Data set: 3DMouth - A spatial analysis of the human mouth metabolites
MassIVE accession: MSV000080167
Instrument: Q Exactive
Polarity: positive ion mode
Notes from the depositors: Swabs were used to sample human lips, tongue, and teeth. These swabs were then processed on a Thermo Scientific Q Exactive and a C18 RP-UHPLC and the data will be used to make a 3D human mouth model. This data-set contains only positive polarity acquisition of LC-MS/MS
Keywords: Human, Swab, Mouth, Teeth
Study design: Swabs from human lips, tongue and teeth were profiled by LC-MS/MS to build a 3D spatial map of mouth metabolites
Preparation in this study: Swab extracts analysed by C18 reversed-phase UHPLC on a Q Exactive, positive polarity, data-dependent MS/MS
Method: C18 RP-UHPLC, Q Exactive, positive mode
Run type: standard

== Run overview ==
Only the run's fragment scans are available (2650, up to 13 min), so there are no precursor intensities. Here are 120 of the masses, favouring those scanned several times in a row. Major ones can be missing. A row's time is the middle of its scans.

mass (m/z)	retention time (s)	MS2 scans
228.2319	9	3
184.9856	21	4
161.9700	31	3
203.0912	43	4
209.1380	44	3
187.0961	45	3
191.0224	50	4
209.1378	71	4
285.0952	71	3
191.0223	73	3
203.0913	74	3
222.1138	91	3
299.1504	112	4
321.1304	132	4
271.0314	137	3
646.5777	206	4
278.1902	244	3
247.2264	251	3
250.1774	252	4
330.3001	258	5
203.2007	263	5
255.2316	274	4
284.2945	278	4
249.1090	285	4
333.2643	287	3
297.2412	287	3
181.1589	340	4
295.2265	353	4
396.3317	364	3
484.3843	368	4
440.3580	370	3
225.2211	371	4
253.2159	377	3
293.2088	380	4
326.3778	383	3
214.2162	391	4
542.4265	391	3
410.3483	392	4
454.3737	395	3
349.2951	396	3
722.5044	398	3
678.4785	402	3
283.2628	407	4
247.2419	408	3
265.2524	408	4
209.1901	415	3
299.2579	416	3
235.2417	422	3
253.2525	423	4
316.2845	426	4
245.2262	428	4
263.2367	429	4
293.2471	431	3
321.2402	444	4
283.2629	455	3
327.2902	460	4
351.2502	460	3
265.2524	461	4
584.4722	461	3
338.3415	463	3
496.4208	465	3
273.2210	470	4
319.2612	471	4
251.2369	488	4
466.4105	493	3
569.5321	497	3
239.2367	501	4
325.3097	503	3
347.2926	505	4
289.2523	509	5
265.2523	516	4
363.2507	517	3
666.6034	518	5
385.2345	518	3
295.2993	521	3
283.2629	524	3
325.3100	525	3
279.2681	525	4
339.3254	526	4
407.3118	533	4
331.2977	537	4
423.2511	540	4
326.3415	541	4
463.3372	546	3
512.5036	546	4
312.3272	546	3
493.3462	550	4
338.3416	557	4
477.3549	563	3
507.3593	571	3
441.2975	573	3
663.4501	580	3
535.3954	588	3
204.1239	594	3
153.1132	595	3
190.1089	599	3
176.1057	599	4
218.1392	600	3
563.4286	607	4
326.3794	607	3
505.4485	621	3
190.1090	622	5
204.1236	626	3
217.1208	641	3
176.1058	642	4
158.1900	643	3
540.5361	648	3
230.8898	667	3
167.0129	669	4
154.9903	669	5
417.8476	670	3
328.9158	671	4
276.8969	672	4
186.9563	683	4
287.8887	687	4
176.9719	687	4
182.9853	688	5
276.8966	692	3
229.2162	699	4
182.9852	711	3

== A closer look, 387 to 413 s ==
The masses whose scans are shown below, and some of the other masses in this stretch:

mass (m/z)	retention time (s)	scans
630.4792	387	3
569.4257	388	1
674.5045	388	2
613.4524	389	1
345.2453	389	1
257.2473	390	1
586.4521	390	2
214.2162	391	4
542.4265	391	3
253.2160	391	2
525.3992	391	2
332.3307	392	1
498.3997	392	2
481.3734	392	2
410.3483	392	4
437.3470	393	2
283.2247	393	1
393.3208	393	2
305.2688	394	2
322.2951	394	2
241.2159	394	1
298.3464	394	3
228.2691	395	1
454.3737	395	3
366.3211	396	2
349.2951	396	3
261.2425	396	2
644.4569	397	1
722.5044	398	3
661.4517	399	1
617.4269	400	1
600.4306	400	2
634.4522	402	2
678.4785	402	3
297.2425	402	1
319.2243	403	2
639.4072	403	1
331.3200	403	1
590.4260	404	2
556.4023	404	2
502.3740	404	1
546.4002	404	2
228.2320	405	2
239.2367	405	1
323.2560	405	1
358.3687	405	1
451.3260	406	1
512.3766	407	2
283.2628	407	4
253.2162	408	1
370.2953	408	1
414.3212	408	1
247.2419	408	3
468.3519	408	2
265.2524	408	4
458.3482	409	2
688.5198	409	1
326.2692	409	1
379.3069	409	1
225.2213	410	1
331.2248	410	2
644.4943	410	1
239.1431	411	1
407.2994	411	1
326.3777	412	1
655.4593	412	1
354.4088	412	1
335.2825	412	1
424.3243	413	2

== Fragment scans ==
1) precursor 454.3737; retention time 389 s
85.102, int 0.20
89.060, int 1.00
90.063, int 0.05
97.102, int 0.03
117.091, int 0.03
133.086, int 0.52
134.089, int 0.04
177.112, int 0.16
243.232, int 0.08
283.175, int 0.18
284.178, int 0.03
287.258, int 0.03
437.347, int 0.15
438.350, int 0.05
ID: Likely formula C23H48O7 ([M+NH4]+, ion C23H52NO7+). Estimated probability 0.94. Likely class: Organooxygen compounds.
Chance of each structure for C23H48O7 [M+NH4]+: CCCCCCCCCCCOCCOCCOCCOCCOCCOCCO (0.13); CCCCCCCCCC(C)OCCOCCOCCOCCOCCOCCO (in silico) (0.11); CCCCCCC(CCCC)OCCOCCOCCOCCOCCOCCO (0.03); CCCCCCCCC(CC)OCCOCCOCCOCCOCCOCCO (in silico) (0.03); none of these (0.70)
Fragment ions: 437.347 = C23H49O7+ loss of NH3; 283.175 = C12H27O7+; 243.232 = C15H31O2+; 177.112 = C8H17O4+; 133.086 = C6H13O3+; 89.060 = C4H9O2+; 85.102 = C6H13+

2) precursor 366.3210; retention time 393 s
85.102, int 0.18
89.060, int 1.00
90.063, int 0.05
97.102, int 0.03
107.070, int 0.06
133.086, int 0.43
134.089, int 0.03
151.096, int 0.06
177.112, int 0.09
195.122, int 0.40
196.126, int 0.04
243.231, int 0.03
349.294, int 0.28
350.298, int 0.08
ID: Likely formula C19H40O5 ([M+NH4]+, ion C19H44NO5+). Estimated probability 0.99. Likely class: Organooxygen compounds.
Chance of each structure for C19H40O5 [M+NH4]+: 2-[2-[2-(2-undecoxyethoxy)ethoxy]ethoxy]ethanol, CCCCCCCCCCCOCCOCCOCCOCCO (0.49); none of these (0.51)
Fragment ions: 349.294 = C19H41O5+ loss of NH3; 195.122 = C8H19O5+; 151.096 = C6H15O4+; 107.070 = C4H11O3+; 85.102 = C6H13+

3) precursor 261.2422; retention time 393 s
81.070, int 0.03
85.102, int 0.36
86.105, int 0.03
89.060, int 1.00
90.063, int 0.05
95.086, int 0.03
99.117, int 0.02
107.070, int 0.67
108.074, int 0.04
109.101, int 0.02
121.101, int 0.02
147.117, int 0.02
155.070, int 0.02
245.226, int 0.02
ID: Likely 2-(2-undecoxyethoxy)ethanol, CCCCCCCCCCCOCCOCCO or a close isomer (C15H32O3, [M+H]+). Estimated probability 0.71. Likely class: Organooxygen compounds.
Fragment ions: 107.070 = C4H11O3+; 85.102 = C6H13+

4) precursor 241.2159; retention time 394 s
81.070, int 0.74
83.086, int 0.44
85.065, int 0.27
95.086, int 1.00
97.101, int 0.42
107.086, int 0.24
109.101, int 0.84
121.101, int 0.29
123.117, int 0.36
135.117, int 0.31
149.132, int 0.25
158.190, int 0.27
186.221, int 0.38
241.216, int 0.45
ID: The ion is C15H29O2+. Estimated probability 1.00.
Fragment ions: 241.216 = C15H29O2+ (precursor); 121.101 = C9H13+; 109.101 = C8H13+; 107.086 = C8H11+; 97.101 = C7H13+; 95.086 = C7H11+; 85.065 = C5H9O+; 83.086 = C6H11+; 81.070 = C6H9+

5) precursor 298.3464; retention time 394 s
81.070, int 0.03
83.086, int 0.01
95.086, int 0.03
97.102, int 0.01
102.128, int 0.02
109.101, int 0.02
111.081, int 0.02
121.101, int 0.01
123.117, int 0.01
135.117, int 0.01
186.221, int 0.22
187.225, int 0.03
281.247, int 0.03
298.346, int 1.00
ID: The ion is C20H44N+. Estimated probability 0.97.
Fragment ions: 298.346 = C20H44N+ (precursor); 186.221 = C12H28N+; 102.128 = C6H16N+; 97.102 = C7H13+; 83.086 = C6H11+

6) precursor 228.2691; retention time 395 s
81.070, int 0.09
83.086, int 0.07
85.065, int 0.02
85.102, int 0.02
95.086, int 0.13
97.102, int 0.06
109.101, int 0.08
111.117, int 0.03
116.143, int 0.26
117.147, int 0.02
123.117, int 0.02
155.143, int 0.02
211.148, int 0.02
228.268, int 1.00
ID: The ion is C15H34N+. Estimated probability 0.94. Likely class: Organonitrogen compounds.
Fragment ions: 228.268 = C15H34N+ (precursor); 116.143 = C7H18N+; 111.117 = C8H15+; 97.102 = C7H13+; 85.102 = C6H13+; 83.086 = C6H11+

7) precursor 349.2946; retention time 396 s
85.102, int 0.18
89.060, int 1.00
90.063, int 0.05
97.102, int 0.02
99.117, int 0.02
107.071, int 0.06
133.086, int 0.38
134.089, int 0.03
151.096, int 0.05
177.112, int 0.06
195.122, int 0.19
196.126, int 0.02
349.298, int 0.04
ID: Comes out with scan 2, and the two masses fit one molecule, C19H40O5, as [M+NH4]+ there and [M+H]+ here. The ion is then C19H41O5+.
Fragment ions: 349.298 = C19H41O5+ (precursor); 195.122 = C8H19O5+; 151.096 = C6H15O4+; 107.071 = C4H11O3+; 85.102 = C6H13+

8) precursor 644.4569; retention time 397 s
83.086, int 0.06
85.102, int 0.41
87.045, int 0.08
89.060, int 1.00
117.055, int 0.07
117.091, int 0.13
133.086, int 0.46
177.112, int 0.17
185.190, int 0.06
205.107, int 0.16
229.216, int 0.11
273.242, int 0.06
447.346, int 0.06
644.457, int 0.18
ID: Likely formula C31H62O12 ([M+NH4]+, ion C31H66NO12+). Estimated probability 0.95.
Chance of each structure for C31H62O12 [M+NH4]+: CCCCCCCCCCOCCOCCOCCOCCOCCOCCOCCOCCOCCOCCC(=O)O (0.25); CCCCCCCCCCOCCOCCOCCOCCOCCOCCOCCOCCOCCOCCOC=O (in silico) (0.04); none of these (0.71)
Fragment ions: 644.457 = C31H66NO12+ (precursor); 273.242 = C16H33O3+; 229.216 = C14H29O2+; 205.107 = C9H17O5+; 185.190 = C12H25O+; 177.112 = C8H17O4+; 133.086 = C6H13O3+; 117.091 = C6H13O2+; 117.055 = C5H9O3+; 89.060 = C4H9O2+; 87.045 = C4H7O2+; 85.102 = C6H13+; 83.086 = C6H11+

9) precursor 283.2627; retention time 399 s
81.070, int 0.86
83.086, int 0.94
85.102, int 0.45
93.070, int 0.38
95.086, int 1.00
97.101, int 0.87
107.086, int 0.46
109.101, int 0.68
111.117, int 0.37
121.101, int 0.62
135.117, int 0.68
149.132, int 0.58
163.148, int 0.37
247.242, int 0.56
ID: C18H34O2, [M+H]+: FA 18:1 or an isomer (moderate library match).
Fragment ions: 247.242 = C18H31+ loss of 2 H2O; 149.132 = C11H17+; 135.117 = C10H15+; 121.101 = C9H13+; 111.117 = C8H15+; 109.101 = C8H13+; 107.086 = C8H11+; 97.101 = C7H13+; 95.086 = C7H11+; 93.070 = C7H9+; 85.102 = C6H13+; 83.086 = C6H11+; 81.070 = C6H9+

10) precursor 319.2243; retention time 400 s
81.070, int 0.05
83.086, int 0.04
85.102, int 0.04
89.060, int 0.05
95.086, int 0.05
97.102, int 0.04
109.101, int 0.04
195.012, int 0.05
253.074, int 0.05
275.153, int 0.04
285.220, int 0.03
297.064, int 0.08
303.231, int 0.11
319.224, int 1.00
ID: The ion is C18H32NaO3+. Another ion of the same compound would help confirm this.

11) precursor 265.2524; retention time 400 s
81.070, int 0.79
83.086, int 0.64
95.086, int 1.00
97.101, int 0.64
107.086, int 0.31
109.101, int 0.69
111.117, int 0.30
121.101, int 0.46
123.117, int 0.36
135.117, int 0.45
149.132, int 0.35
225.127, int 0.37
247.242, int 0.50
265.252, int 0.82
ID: Appears at about the same time as scan 9, and the two masses fit one molecule, C18H34O2, as [M+H]+ there and [M+H-H2O]+ here. That would make the ion C18H33O+.
Fragment ions: 265.252 = C18H33O+ (precursor); 247.242 = C18H31+ loss of H2O; 149.132 = C11H17+; 135.117 = C10H15+; 121.101 = C9H13+; 111.117 = C8H15+; 109.101 = C8H13+; 107.086 = C8H11+; 97.101 = C7H13+; 95.086 = C7H11+; 83.086 = C6H11+; 81.070 = C6H9+

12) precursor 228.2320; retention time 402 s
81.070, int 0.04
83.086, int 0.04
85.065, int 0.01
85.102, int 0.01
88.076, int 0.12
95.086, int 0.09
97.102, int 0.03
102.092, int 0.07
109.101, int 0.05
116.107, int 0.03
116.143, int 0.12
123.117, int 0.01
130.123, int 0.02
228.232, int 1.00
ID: Likely formula C14H29NO ([M+H]+, ion C14H30NO+). Estimated probability 0.98. Likely class: Fatty Acyls.
Chance of each structure for C14H29NO [M+H]+: Tetradecanamide, CCCCCCCCCCCCCC(N)=O (0.28); none of these (0.72)
Fragment ions: 228.232 = C14H30NO+ (precursor); 130.123 = C7H16NO+ loss of C7H14; 116.143 = C7H18N+; 116.107 = C6H14NO+; 109.101 = C8H13+; 102.092 = C5H12NO+; 97.102 = C7H13+; 95.086 = C7H11+; 88.076 = C4H10NO+; 85.102 = C6H13+; 85.065 = C5H9O+; 83.086 = C6H11+; 81.070 = C6H9+

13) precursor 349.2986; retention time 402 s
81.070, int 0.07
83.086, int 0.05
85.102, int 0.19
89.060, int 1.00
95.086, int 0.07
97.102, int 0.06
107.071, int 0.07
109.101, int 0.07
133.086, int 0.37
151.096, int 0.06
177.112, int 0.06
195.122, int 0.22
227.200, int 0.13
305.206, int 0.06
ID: Appears at about the same time as scan 2, and together they fit one molecule, C19H40O5, as [M+NH4]+ there and [M+H]+ here. Without that clue: Small ions: 133.086 C6H13O3+, 109.101 C8H13+, 107.071 C4H11O3+, 97.102 C7H13+, 95.086 C7H11+, 89.060 C4H9O2+, 85.102 C6H13+, 83.086 C6H11+, 81.070 C6H9+. Formula: undetermined. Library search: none.

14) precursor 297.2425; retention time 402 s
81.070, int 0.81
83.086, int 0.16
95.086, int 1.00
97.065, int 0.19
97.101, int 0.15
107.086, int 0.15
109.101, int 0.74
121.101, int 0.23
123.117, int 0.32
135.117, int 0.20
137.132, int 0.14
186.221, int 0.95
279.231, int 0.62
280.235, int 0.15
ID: The ion is C18H33O3+. Estimated probability 1.00.
Fragment ions: 279.231 = C18H31O2+ loss of H2O; 137.132 = C10H17+; 135.117 = C10H15+; 121.101 = C9H13+; 109.101 = C8H13+; 107.086 = C8H11+; 97.101 = C7H13+; 97.065 = C6H9O+; 95.086 = C7H11+; 83.086 = C6H11+; 81.070 = C6H9+

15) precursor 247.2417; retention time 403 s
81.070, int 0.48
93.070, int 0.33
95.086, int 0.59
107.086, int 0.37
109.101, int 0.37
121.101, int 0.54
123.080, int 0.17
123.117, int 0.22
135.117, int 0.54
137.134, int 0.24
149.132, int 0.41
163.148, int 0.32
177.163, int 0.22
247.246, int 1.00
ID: Comes out with scan 9, and together they fit one molecule, C18H34O2, as [M+H]+ there and [M+H-2H2O]+ here. From this scan alone: Candidate ion formulas, none certain: C18H31+, score 0.89. Assuming C18H31+: assigned ions: 177.163 C13H21+, 163.148 C12H19+, 149.132 C11H17+, 135.117 C10H15+, 121.101 C9H13+, 109.101 C8H13+, 107.086 C8H11+, 95.086 C7H11+, 93.070 C7H9+, 81.070 C6H9+. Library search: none.

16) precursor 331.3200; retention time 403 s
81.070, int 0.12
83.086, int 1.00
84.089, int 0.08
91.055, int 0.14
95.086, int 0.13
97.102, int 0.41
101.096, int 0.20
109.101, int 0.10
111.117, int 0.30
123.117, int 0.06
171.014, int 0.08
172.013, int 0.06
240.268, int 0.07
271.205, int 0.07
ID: Likely formula C20H42O3 ([M+H]+, ion C20H43O3+). Estimated probability 0.73.
Chance of each structure for C20H42O3 [M+H]+: Phytantriol, CC(C)CCCC(C)CCCC(C)CCCC(C)(O)C(O)CO (0.33); none of these (0.67)
Fragment ions: 111.117 = C8H15+; 109.101 = C8H13+; 101.096 = C6H13O+; 97.102 = C7H13+; 95.086 = C7H11+; 83.086 = C6H11+; 81.070 = C6H9+

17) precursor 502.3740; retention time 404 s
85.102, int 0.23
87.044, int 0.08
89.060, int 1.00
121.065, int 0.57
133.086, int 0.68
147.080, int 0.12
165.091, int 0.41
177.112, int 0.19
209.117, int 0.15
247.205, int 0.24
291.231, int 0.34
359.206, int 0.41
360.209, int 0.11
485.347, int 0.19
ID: Likely formula C27H48O7 ([M+NH4]+, ion C27H52NO7+). Estimated probability 0.99. Likely class: Benzene and substituted derivatives.
Chance of each structure for C27H48O7 [M+NH4]+: CCCCCCC(C)(C)c1ccc(OCCOCCOCCOCCOCCOCCO)cc1 (0.21); CCCCCCCCCc1ccc(OCCOCCOCCOCCOCCOCCO)cc1 (0.14); none of these (0.65)
Fragment ions: 485.347 = C27H49O7+ loss of NH3; 359.206 = C18H31O7+; 247.205 = C17H27O+; 209.117 = C12H17O3+; 165.091 = C10H13O2+; 147.080 = C10H11O+; 121.065 = C8H9O+; 87.044 = C4H7O2+; 85.102 = C6H13+

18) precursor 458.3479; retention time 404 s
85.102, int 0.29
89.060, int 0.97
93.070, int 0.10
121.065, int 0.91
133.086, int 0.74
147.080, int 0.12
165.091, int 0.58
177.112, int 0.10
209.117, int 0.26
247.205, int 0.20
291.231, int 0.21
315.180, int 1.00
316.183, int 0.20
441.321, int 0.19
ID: Likely formula C25H44O6 ([M+NH4]+, ion C25H48NO6+). Estimated probability 0.99.
Chance of each structure for C25H44O6 [M+NH4]+: CCCCCCC(C)(C)c1ccc(OCCOCCOCCOCCOCCO)cc1 (0.28); CCCCCCCCCc1ccc(OCCOCCOCCOCCOCCO)cc1 (0.14); none of these (0.58)
Fragment ions: 441.321 = C25H45O6+ loss of NH3; 315.180 = C16H27O6+; 247.205 = C17H27O+; 209.117 = C12H17O3+; 165.091 = C10H13O2+; 147.080 = C10H11O+; 121.065 = C8H9O+; 93.070 = C7H9+; 85.102 = C6H13+

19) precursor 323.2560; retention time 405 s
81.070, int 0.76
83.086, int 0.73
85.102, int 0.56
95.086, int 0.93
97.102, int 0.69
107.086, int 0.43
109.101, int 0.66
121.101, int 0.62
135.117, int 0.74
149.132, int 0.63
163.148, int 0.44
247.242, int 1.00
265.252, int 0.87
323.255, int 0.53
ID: Best ion formula, uncertain: C18H36NaO3+. Estimated probability 0.78.
Fragment ions: 323.255 = C18H36NaO3+ (precursor); 265.252 = C18H33O+; 247.242 = C18H31+; 163.148 = C12H19+; 149.132 = C11H17+; 135.117 = C10H15+; 121.101 = C9H13+; 109.101 = C8H13+; 107.086 = C8H11+; 97.102 = C7H13+; 95.086 = C7H11+; 85.102 = C6H13+; 83.086 = C6H11+; 81.070 = C6H9+

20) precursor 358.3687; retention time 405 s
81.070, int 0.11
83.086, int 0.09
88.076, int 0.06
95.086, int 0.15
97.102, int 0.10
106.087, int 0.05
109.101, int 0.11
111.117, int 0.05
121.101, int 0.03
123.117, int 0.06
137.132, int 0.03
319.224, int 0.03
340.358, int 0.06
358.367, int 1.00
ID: Losses from the precursor: H2O to 340.358. Candidate ion formulas, none certain: C22H48NO2+, score 0.87. The first would be C22H47NO2 as [M+H]+. Assuming C22H48NO2+: assigned product ions: 340.358 C22H46NO+, 137.132 C10H17+, 121.101 C9H13+, 111.117 C8H15+, 109.101 C8H13+, 106.087 C4H12NO2+, 97.102 C7H13+, 95.086 C7H11+, 88.076 C4H10NO+, 83.086 C6H11+, 81.070 C6H9+. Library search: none.

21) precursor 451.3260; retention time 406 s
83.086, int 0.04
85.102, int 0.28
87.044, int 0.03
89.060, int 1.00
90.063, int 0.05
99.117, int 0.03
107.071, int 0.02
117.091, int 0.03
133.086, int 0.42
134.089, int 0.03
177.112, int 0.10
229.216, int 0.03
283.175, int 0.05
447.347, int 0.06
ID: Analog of Laureth-5 (CCCCCCCCCCCCOCCOCCOCCOCCOCCO); mass difference +43.9898, +CO2. 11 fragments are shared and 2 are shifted. Formula C23H46O8, [M+H]+. The formula is firmer than the structure.
Fragment ions: 177.112 = C8H17O4+; 133.086 = C6H13O3+; 117.091 = C6H13O2+; 99.117 = C7H15+; 89.060 = C4H9O2+; 87.044 = C4H7O2+; 85.102 = C6H13+; 83.086 = C6H11+

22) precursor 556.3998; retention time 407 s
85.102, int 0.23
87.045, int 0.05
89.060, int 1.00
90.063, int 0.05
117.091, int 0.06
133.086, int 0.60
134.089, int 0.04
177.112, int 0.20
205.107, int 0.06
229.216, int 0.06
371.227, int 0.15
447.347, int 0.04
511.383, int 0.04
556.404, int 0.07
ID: Small ions: 133.086 C6H13O3+, 117.091 C6H13O2+, 89.060 C4H9O2+, 87.045 C4H7O2+, 85.102 C6H13+. Formula: undetermined. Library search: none.

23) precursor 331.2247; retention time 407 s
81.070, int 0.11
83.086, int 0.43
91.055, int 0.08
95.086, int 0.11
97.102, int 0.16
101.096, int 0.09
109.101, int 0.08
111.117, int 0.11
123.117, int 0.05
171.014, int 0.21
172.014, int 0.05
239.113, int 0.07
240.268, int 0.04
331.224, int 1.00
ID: Likely formula C19H32O3 ([M+Na]+, ion C19H32NaO3+). Another ion of the same compound would help confirm this. Estimated probability 0.72.
Fragment ions: 331.224 = C19H32NaO3+ (precursor); 111.117 = C8H15+; 109.101 = C8H13+; 101.096 = C6H13O+; 97.102 = C7H13+; 95.086 = C7H11+; 91.055 = C7H7+; 83.086 = C6H11+; 81.070 = C6H9+

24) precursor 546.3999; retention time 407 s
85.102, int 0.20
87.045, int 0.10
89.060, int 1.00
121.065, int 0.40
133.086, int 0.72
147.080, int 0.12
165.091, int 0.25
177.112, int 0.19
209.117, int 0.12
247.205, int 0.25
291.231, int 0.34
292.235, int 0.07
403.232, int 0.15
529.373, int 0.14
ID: Tentatively CCCCCCCCCc1ccc(OCCOCCOCCOCCOCCOCCOCCO)cc1 or a related isomer (C29H52O8, [M+NH4]+). Estimated probability 0.52.
Chance of each structure for C29H52O8 [M+NH4]+: CCCCCCCCCc1ccc(OCCOCCOCCOCCOCCOCCOCCO)cc1 (0.22); CCCCCCC(C)(C)c1ccc(OCCOCCOCCOCCOCCOCCOCCO)cc1 (0.18); none of these (0.60)
Fragment ions: 529.373 = C29H53O8+ loss of NH3; 403.232 = C20H35O8+; 291.231 = C19H31O2+; 247.205 = C17H27O+; 209.117 = C12H17O3+; 165.091 = C10H13O2+; 147.080 = C10H11O+; 121.065 = C8H9O+; 87.045 = C4H7O2+; 85.102 = C6H13+

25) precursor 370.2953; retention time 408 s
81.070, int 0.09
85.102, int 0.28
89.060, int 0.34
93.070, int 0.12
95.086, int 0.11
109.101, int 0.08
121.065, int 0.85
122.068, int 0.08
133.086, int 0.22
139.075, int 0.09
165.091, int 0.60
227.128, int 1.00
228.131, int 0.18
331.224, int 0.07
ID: Likely formula C21H36O4 ([M+NH4]+, ion C21H40NO4+). Estimated probability 0.96. Likely class: Phenol ethers.
Chance of each structure for C21H36O4 [M+NH4]+: CCCCCCC(C)(C)c1ccc(OCCOCCOCCO)cc1 (0.29); none of these (0.71)
Fragment ions: 227.128 = C12H19O4+; 165.091 = C10H13O2+; 139.075 = C8H11O2+; 121.065 = C8H9O+; 109.101 = C8H13+; 95.086 = C7H11+; 93.070 = C7H9+; 85.102 = C6H13+; 81.070 = C6H9+

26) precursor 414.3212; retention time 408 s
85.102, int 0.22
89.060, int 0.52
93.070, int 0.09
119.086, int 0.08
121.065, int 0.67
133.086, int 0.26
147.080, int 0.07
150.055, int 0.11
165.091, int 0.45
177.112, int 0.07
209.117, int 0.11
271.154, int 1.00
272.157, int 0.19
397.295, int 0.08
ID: Likely formula C23H40O5 ([M+NH4]+, ion C23H44NO5+). Estimated probability 0.98.
Fragment ions: 397.295 = C23H41O5+ loss of NH3; 271.154 = C14H23O5+; 209.117 = C12H17O3+; 165.091 = C10H13O2+; 150.055 = C8H8NO2+; 147.080 = C10H11O+; 121.065 = C8H9O+; 119.086 = C9H11+; 93.070 = C7H9+; 85.102 = C6H13+

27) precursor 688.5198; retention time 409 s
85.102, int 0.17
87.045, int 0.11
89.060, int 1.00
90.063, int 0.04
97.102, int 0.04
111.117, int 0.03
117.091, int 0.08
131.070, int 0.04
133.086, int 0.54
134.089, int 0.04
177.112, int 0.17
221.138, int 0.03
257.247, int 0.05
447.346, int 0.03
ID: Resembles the [M+NH4]+ spectrum of Polidocanol (CCCCCCCCCCCCOCCOCCOCCOCCOCCOCCOCCOCCOCCO, m/z 600.4681); the precursor differs by +C4H8O2. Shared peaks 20, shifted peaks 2. Ion C34H74NO12+, neutral C34H70O12. The scaffold is a hypothesis.
Fragment ions: 257.247 = C16H33O2+; 221.138 = C10H21O5+; 177.112 = C8H17O4+; 133.086 = C6H13O3+; 131.070 = C6H11O3+; 117.091 = C6H13O2+; 111.117 = C8H15+; 97.102 = C7H13+; 89.060 = C4H9O2+; 87.045 = C4H7O2+; 85.102 = C6H13+

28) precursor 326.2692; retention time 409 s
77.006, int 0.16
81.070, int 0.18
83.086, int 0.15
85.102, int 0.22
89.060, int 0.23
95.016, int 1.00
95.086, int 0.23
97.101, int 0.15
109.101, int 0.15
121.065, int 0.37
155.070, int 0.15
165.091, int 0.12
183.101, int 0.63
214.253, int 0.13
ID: Appears at about the same time as scan 23, and together they fit one molecule, C19H32O3, as [M+Na]+ there and [M+NH4]+ here. That would make the ion C19H36NO3+.
Fragment ions: 214.253 = C14H32N+; 183.101 = C10H15O3+; 165.091 = C10H13O2+; 155.070 = C8H11O3+; 121.065 = C8H9O+; 109.101 = C8H13+; 97.101 = C7H13+; 95.086 = C7H11+; 85.102 = C6H13+; 83.086 = C6H11+; 81.070 = C6H9+

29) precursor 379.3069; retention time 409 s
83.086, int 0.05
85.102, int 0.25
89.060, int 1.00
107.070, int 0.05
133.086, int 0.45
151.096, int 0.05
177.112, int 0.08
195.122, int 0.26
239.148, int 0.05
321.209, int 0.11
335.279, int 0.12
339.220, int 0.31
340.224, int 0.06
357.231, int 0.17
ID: Small ions: 133.086 C6H13O3+, 89.060 C4H9O2+, 85.102 C6H13+, 83.086 C6H11+. Formula: undetermined. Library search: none.

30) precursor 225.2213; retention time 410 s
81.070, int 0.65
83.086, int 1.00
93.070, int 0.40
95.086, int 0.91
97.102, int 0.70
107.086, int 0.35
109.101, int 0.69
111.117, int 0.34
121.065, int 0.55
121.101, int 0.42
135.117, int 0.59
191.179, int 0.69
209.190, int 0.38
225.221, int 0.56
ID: The ion is C15H29O+. Estimated probability 0.99.
Fragment ions: 225.221 = C15H29O+ (precursor); 209.190 = C14H25O+ loss of CH4; 191.179 = C14H23+; 121.101 = C9H13+; 111.117 = C8H15+; 109.101 = C8H13+; 107.086 = C8H11+; 97.102 = C7H13+; 95.086 = C7H11+; 93.070 = C7H9+; 83.086 = C6H11+; 81.070 = C6H9+

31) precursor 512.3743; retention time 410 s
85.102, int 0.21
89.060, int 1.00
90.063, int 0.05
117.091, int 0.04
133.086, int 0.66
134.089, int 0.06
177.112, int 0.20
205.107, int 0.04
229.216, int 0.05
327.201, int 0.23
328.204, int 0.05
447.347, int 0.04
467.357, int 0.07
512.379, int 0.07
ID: Small ions: 133.086 C6H13O3+, 89.060 C4H9O2+, 85.102 C6H13+. Formula: undetermined. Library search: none.

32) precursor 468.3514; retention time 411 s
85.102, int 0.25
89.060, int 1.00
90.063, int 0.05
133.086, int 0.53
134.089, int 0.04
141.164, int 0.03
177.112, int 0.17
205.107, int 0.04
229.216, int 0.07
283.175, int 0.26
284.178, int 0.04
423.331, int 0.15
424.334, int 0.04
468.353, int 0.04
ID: Appears at about the same time as scan 21, and the two masses fit one molecule, C23H46O8, as [M+H]+ there and [M+NH4]+ here. From this scan alone: Losses from the precursor: CH3NO to 423.331. Small ions: 133.086 C6H13O3+, 89.060 C4H9O2+, 85.102 C6H13+. Candidate ion formulas, none certain: C23H50NO8+, score 0.18. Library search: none.

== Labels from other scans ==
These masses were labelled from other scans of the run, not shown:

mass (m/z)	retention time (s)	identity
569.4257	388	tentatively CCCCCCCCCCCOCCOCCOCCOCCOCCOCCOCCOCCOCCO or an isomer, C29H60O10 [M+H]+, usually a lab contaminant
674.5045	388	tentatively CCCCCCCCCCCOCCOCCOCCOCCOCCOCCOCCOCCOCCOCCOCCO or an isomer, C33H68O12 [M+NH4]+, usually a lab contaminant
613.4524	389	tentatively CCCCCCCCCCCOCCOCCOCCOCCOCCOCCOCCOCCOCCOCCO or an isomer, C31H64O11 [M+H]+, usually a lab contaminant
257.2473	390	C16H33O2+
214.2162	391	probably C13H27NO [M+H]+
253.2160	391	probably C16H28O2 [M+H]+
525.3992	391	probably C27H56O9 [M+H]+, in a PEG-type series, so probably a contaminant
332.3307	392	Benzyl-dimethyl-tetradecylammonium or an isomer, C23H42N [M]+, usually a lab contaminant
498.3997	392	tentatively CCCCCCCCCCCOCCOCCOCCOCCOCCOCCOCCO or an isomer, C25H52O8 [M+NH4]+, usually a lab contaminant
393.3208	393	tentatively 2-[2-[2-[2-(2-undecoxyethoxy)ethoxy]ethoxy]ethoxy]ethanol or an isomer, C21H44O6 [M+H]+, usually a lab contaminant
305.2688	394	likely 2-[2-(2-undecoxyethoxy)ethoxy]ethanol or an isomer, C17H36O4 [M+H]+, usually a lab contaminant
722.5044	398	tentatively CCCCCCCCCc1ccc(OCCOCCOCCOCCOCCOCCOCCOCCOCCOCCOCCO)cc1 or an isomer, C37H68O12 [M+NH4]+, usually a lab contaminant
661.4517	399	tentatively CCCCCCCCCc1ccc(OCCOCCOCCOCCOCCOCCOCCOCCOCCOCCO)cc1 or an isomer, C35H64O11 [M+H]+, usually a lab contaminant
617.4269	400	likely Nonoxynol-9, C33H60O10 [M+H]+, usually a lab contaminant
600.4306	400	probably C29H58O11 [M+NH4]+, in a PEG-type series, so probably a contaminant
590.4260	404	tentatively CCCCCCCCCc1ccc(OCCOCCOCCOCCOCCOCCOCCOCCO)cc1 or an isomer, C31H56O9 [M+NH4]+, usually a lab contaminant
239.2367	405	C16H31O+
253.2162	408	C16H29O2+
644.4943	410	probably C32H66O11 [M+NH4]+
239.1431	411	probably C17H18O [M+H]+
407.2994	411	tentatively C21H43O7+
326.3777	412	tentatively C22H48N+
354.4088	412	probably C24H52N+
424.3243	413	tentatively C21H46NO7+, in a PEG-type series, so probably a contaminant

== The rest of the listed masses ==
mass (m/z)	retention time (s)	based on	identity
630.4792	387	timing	probably [M+NH4]+ of the molecule that gives 613.4524 (tentatively CCCCCCCCCCCOCCOCCOCCOCCOCCOCCOCCOCCOCCOCCO or an isomer), usually a lab contaminant
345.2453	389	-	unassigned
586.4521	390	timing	probably [M+NH4]+ of the molecule that gives 569.4257 (tentatively CCCCCCCCCCCOCCOCCOCCOCCOCCOCCOCCOCCOCCO or an isomer), usually a lab contaminant
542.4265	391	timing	probably [M+NH4]+ of the molecule that gives 525.3992 (C27H56O9), in a PEG-type series, so probably a contaminant
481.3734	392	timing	probably [M+H]+ of the molecule that gives 498.3997 (tentatively CCCCCCCCCCCOCCOCCOCCOCCOCCOCCOCCO or an isomer), usually a lab contaminant
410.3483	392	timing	probably [M+NH4]+ of the molecule that gives 393.3208 (C21H44O6), usually a lab contaminant
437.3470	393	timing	probably [M+H]+ of the molecule that gives 454.3737 (C23H48O7), in a PEG-type series, so probably a contaminant
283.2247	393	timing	probably [M+Na]+ of the molecule that gives 261.2425 (likely 2-(2-undecoxyethoxy)ethanol or an isomer), usually a lab contaminant
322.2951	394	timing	probably [M+NH4]+ of the molecule that gives 305.2688 (likely 2-[2-(2-undecoxyethoxy)ethoxy]ethanol or an isomer), usually a lab contaminant
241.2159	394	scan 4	C15H29O2+
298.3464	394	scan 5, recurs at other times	C20H44N+ (perhaps background, or a peak's tail)
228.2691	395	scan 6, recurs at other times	C15H34N+ (perhaps background, or a peak's tail)
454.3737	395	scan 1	probably C23H48O7 [M+NH4]+, in a PEG-type series, so probably a contaminant
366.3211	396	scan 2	probably C19H40O5 [M+NH4]+, in a PEG-type series, so probably a contaminant
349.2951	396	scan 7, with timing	probably [M+H]+ of the molecule that gives 366.3211 (C19H40O5), in a PEG-type series, so probably a contaminant
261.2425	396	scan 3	likely 2-(2-undecoxyethoxy)ethanol or an isomer, C15H32O3 [M+H]+, usually a lab contaminant
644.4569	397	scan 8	probably C31H62O12 [M+NH4]+, in a PEG-type series, so probably a contaminant
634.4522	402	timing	probably [M+NH4]+ of the molecule that gives 617.4269 (likely Nonoxynol-9), usually a lab contaminant
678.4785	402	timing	probably [M+NH4]+ of the molecule that gives 661.4517 (C35H64O11), usually a lab contaminant
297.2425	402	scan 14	C18H33O3+
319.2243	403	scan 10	probably C18H32NaO3+
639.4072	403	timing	probably [M+Na]+ of the molecule that gives 617.4269 (likely Nonoxynol-9), usually a lab contaminant
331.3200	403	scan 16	probably C20H42O3 [M+H]+
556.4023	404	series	probably an ethoxylated polymer, one of a series with steps of C2H4O
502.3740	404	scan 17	probably C27H48O7 [M+NH4]+, in a PEG-type series, so probably a contaminant
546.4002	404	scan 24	tentatively CCCCCCCCCc1ccc(OCCOCCOCCOCCOCCOCCOCCO)cc1 or an isomer, C29H52O8 [M+NH4]+, usually a lab contaminant
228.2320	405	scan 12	probably C14H29NO [M+H]+
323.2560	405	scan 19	tentatively C18H36NaO3+
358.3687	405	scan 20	unassigned
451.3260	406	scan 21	probably C23H46O8 [M+H]+
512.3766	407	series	probably an ethoxylated polymer, one of a series with steps of C2H4O
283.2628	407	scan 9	tentatively FA 18:1 or an isomer, C18H34O2 [M+H]+
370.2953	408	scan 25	probably C21H36O4 [M+NH4]+, in a PEG-type series, so probably a contaminant
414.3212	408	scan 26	probably C23H40O5 [M+NH4]+, in a PEG-type series, so probably a contaminant
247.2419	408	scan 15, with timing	probably [M+H-2H2O]+ of the molecule that gives 283.2628 (tentatively FA 18:1 or an isomer)
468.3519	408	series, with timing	probably [M+NH4]+ of the molecule that gives 451.3260 (C23H46O8)
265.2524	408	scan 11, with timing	probably [M+H-H2O]+ of the molecule that gives 283.2628 (tentatively FA 18:1 or an isomer)
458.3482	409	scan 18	probably C25H44O6 [M+NH4]+, in a PEG-type series, so probably a contaminant
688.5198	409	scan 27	probably C34H70O12 [M+NH4]+
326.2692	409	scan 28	probably C19H32O3 [M+NH4]+, in a PEG-type series, so probably a contaminant
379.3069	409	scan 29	unassigned
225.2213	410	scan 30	C15H29O+
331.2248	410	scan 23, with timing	probably [M+Na]+ of the molecule that gives 326.2692 (C19H32O3), in a PEG-type series, so probably a contaminant
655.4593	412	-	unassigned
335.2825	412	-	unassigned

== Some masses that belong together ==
- At 388 s, 2 masses probably come from one molecule, tentatively CCCCCCCCCCCOCCOCCOCCOCCOCCOCCOCCOCCOCCO or an isomer (C29H60O10), usually a lab contaminant: 569.4257 [M+H]+ and 586.4521 [M+NH4]+.
- At 389 s, 2 masses probably come from one molecule, tentatively CCCCCCCCCCCOCCOCCOCCOCCOCCOCCOCCOCCOCCOCCO or an isomer (C31H64O11), usually a lab contaminant: 613.4524 [M+H]+ and 630.4792 [M+NH4]+.
- At 391 s, 2 masses probably come from one molecule, C27H56O9, in a PEG-type series, so probably a contaminant: 525.3992 [M+H]+ and 542.4265 [M+NH4]+.
- At 392 s, 2 masses probably come from one molecule, tentatively CCCCCCCCCCCOCCOCCOCCOCCOCCOCCOCCO or an isomer (C25H52O8), usually a lab contaminant: 498.3997 [M+NH4]+ and 481.3734 [M+H]+.
- At 393 s, 2 masses probably come from one molecule, tentatively 2-[2-[2-[2-(2-undecoxyethoxy)ethoxy]ethoxy]ethoxy]ethanol or an isomer (C21H44O6), usually a lab contaminant: 393.3208 [M+H]+ and 410.3483 [M+NH4]+.
- At 394 s, 2 masses probably come from one molecule, likely 2-[2-(2-undecoxyethoxy)ethoxy]ethanol or an isomer (C17H36O4), usually a lab contaminant: 305.2688 [M+H]+ and 322.2951 [M+NH4]+.
- At 395 s, 2 masses probably come from one molecule, C23H48O7, in a PEG-type series, so probably a contaminant: 454.3737 [M+NH4]+ and 437.3470 [M+H]+.
- At 396 s, 2 masses probably come from one molecule, C19H40O5, in a PEG-type series, so probably a contaminant: 366.3211 [M+NH4]+ and 349.2951 [M+H]+.
- At 396 s, 2 masses probably come from one molecule, likely 2-(2-undecoxyethoxy)ethanol or an isomer (C15H32O3), usually a lab contaminant: 261.2425 [M+H]+ and 283.2247 [M+Na]+.
- At 399 s, 2 masses probably come from one molecule, tentatively CCCCCCCCCc1ccc(OCCOCCOCCOCCOCCOCCOCCOCCOCCOCCO)cc1 or an isomer (C35H64O11), usually a lab contaminant: 661.4517 [M+H]+ and 678.4785 [M+NH4]+.
- At 400 s, 3 masses probably come from one molecule, likely Nonoxynol-9 (C33H60O10), usually a lab contaminant: 617.4269 [M+H]+, 639.4072 [M+Na]+ and 634.4522 [M+NH4]+.
- At 406 s, 2 masses probably come from one molecule, C23H46O8: 451.3260 [M+H]+ and 468.3519 [M+NH4]+.
- At 407 s, 3 masses probably come from one molecule, tentatively FA 18:1 or an isomer (C18H34O2): 283.2628 [M+H]+, 265.2524 [M+H-H2O]+ and 247.2419 [M+H-2H2O]+.
- At 409 s, 2 masses probably come from one molecule, C19H32O3, in a PEG-type series, so probably a contaminant: 326.2692 [M+NH4]+ and 331.2248 [M+Na]+.